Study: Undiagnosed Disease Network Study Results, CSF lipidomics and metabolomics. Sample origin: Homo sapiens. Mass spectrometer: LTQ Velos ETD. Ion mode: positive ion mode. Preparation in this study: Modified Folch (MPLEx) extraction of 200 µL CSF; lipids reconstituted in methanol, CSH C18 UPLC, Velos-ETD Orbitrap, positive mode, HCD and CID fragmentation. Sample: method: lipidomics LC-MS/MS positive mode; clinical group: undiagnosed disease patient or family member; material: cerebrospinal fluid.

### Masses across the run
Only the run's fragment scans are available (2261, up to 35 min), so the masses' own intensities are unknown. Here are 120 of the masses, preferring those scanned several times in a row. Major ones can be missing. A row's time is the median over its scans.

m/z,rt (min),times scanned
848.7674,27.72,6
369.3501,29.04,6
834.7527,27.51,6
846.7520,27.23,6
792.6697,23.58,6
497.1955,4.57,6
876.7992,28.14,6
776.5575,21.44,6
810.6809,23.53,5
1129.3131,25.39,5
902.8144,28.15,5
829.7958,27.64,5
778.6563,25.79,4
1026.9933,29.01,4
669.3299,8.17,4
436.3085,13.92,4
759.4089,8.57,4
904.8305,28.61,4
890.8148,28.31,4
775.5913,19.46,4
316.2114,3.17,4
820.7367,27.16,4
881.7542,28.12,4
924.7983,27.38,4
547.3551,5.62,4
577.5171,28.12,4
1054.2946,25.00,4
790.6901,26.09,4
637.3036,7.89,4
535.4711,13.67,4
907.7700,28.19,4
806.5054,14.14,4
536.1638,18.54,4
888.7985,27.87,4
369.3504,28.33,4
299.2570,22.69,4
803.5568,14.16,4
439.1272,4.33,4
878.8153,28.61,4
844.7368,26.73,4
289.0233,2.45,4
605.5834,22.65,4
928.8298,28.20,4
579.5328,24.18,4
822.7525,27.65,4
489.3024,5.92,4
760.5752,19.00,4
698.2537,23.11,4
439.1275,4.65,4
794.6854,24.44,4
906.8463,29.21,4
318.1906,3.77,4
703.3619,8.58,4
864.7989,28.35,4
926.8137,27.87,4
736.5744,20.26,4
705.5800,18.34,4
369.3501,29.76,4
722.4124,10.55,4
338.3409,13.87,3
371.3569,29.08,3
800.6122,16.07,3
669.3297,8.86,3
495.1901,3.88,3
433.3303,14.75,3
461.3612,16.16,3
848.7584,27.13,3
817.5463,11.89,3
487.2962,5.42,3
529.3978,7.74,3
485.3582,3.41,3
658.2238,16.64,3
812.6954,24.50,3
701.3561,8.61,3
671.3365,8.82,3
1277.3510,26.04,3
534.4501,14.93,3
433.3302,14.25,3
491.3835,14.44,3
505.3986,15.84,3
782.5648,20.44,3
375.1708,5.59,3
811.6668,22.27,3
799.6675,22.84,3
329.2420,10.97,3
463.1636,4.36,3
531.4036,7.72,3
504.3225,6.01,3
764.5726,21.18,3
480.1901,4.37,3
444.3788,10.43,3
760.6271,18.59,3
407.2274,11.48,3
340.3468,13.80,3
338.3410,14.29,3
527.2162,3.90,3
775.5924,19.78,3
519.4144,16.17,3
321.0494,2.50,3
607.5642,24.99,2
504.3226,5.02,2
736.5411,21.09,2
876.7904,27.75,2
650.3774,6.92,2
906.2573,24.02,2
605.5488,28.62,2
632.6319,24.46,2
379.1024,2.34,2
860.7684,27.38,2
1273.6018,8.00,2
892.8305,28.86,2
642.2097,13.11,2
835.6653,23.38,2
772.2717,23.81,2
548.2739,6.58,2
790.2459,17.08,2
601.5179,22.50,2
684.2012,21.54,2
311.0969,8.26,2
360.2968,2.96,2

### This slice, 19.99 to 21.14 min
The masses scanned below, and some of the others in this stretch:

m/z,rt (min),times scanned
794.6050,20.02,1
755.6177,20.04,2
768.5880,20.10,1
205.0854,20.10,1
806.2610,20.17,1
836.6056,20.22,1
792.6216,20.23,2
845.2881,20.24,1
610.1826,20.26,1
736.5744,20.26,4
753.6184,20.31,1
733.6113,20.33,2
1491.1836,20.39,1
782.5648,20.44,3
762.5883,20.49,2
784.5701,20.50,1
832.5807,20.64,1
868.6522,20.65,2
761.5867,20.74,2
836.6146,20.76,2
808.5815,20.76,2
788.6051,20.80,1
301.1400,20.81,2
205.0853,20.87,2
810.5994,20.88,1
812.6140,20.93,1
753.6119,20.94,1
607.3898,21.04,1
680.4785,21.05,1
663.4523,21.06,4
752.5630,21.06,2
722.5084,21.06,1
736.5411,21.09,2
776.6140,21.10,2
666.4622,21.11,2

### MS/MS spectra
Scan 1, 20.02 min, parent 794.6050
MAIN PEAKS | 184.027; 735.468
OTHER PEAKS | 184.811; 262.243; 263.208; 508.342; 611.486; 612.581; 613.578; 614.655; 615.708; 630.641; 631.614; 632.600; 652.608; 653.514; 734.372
Tentatively the lipid PC O-38:5 (C46H84NO7P, [M+H]+). This ion alone may not settle the call.
Peaks: 184.027 = C8H9O3P+•

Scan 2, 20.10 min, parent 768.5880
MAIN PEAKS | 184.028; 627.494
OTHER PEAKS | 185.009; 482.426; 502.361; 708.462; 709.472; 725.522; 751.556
Likely formula C44H84NO8P ([M+H-H2O]+, ion C44H83NO7P+).
Peaks: 184.028 = C8H9O3P+•

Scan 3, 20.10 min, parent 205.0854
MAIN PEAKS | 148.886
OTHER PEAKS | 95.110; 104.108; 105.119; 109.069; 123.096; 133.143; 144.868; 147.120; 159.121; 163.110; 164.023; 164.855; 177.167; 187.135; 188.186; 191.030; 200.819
Best ion formula, uncertain: C12H13O3+. This scan alone may not settle the call. Much of the strong signal is not assigned to this ion.

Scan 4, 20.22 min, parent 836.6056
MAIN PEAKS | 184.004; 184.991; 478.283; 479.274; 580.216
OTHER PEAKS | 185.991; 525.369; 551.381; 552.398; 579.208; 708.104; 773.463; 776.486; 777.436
Best ion formula, uncertain: C44H86NO13+. This scan alone may not settle the call.

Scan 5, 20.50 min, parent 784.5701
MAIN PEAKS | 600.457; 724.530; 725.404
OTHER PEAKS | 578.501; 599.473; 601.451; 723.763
Best ion formula, uncertain: C42H82NNaO8P+. The selected precursor is its M+2 isotope peak.

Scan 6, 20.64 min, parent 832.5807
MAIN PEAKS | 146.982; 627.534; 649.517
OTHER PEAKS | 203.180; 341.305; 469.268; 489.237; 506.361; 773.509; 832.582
Tentatively the lipid PC 38:4 (C46H84NO8P, [M+Na]+).
Peaks: 832.582 = C46H84NNaO8P+ precursor | 773.509 = C43H75NaO8P+ (loss of C3H9N) | 627.534 = C41H71O4+ | 489.237 = C25H39NaO6P+ | 341.305 = C21H41O3+ | 146.982 = C2H5NaO4P+

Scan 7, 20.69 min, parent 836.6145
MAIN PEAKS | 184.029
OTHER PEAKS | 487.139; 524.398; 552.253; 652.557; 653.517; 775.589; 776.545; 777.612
Best ion formula, uncertain: C48H87NO8P+. This scan alone may not settle the call.
Peaks: 184.029 = C8H9O3P+•

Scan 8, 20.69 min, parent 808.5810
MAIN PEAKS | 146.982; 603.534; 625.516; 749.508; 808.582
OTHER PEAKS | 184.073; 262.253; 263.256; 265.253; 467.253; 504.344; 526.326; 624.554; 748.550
Best ion formula, uncertain: C44H84NNaO8P+. Likely class: Glycerophospholipids.
Peaks: 808.582 = C44H84NNaO8P+ precursor | 749.508 = C41H75NaO8P+ (loss of C3H9N) | 603.534 = C39H71O4+ | 146.982 = C2H5NaO4P+

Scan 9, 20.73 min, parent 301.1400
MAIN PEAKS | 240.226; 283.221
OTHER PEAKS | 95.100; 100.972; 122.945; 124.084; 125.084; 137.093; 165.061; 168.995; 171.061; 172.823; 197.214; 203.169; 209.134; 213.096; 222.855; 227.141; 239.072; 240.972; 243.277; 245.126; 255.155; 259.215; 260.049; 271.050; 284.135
Best ion formula, uncertain: C16H22NaO4+. This scan alone may not settle the call.

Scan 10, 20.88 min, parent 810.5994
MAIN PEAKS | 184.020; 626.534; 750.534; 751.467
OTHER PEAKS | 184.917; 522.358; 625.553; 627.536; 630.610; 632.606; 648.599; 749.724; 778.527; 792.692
Best ion formula, uncertain: C46H85NO8P+. Much of the strong signal is not assigned to this ion.

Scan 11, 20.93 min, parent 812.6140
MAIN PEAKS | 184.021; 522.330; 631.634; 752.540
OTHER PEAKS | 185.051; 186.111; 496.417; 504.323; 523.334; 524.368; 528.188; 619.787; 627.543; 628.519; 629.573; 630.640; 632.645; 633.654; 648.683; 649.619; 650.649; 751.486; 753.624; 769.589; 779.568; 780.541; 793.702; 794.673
Best ion formula, uncertain: C46H87NO8P+.

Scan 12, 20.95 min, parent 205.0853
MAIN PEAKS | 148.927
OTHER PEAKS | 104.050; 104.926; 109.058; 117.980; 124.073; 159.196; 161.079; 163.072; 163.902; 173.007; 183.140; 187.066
Best ion formula, uncertain: C12H13O3+. This scan alone may not settle the call. Much of the strong signal is not assigned to this ion.

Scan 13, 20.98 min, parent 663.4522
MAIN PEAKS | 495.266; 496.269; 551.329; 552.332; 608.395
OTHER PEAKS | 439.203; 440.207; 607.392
[M+H]+ of C42H63O4P; best candidate, uncertain: Tris(2,4-di-tert-butylphenyl)phosphate, CC(C)(C)c1ccc(OP(=O)(Oc2ccc(C(C)(C)C)cc2C(C)(C)C)Oc2ccc(C(C)(C)C)cc2C(C)(C)C)c(C(C)(C)C)c1.

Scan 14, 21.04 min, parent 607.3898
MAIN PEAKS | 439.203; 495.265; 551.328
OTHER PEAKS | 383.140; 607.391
Likely formula C38H55O4P ([M+H]+, ion C38H56O4P+).
Possible structures for C38H55O4P [M+H]+ (probability): CC(C)(C)c1ccc(OP(=O)(Oc2ccc(C(C)(C)C)cc2C(C)(C)C)Oc2ccc(C(C)(C)C)cc2C(C)(C)C)cc1 (in silico) (0.16) | (2-tert-butylphenyl) bis(2,4-ditert-butylphenyl) phosphate, CC(C)(C)c1ccc(OP(=O)(Oc2ccccc2C(C)(C)C)Oc2ccc(C(C)(C)C)cc2C(C)(C)C)c(C(C)(C)C)c1 (0.04) | not listed (0.80)
Peaks: 607.391 = C38H56O4P+ precursor | 551.328 = C34H48O4P+ (loss of C4H8) | 495.265 = C30H40O4P+ | 439.203 = C26H32O4P+

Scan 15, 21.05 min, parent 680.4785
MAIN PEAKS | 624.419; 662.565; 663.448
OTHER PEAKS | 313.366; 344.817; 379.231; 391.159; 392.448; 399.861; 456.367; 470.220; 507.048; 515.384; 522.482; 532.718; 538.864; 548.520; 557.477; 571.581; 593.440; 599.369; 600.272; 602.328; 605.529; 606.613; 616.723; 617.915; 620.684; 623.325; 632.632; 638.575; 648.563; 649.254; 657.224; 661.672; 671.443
Best ion formula, uncertain: C42H67NO4P+. This ion alone may not settle the call.

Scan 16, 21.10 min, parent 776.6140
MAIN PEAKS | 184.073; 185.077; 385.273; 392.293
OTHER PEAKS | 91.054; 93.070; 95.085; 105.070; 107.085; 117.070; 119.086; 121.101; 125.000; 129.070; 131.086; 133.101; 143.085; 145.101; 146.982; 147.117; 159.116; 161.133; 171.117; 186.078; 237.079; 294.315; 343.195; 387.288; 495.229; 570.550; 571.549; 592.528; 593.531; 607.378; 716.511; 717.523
Tentatively the lipid PE 38:0 (C43H86NO8P, [M+H]+). This scan alone may not settle the call.
Peaks: 593.531 = C41H69O2+ | 592.528 = C37H70NO4+ | 387.288 = C25H39O3+ | 385.273 = C25H37O3+ | 294.315 = C20H40N+ | 184.073 = C5H15NO4P+ | 133.101 = C10H13+ | 107.085 = C8H11+ | 105.070 = C8H9+ | 93.070 = C7H9+ | 91.054 = C7H7+

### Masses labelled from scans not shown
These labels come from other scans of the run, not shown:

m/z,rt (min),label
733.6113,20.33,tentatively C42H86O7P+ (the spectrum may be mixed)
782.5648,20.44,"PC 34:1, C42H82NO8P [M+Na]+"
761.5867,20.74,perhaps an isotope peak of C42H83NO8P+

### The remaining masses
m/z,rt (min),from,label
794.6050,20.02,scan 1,"tentatively PC O-38:5, C46H84NO7P [M+H]+"
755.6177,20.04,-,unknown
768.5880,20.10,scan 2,probably C44H84NO8P [M+H-H2O]+
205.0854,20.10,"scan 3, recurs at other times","tentatively C12H13O3+ (the spectrum may be mixed) (perhaps background, or a peak's tail)"
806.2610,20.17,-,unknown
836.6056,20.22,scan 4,tentatively C44H86NO13+
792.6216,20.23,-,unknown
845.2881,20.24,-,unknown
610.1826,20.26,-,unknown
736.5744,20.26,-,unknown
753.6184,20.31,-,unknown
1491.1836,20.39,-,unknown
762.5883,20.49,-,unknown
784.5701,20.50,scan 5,perhaps an isotope peak of C42H82NNaO8P+
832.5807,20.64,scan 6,"tentatively PC 38:4, C46H84NO8P [M+Na]+"
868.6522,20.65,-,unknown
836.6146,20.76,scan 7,tentatively C48H87NO8P+
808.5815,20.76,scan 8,tentatively C44H84NNaO8P+
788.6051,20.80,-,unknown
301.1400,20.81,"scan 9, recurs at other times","tentatively C16H22NaO4+ (perhaps background, or a peak's tail)"
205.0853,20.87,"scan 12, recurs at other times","tentatively C12H13O3+ (the spectrum may be mixed) (perhaps background, or a peak's tail)"
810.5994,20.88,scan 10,tentatively C46H85NO8P+ (the spectrum may be mixed)
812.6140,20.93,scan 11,tentatively C46H87NO8P+
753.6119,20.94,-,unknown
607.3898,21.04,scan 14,probably C38H55O4P [M+H]+
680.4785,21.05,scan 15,tentatively C42H67NO4P+
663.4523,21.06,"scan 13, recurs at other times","tentatively Tris(2,4-di-tert-butylphenyl)phosphate, C42H63O4P [M+H]+, usually a lab contaminant (perhaps background, or a peak's tail)"
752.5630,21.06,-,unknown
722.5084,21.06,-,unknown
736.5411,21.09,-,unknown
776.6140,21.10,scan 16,"tentatively PE 38:0, C43H86NO8P [M+H]+"
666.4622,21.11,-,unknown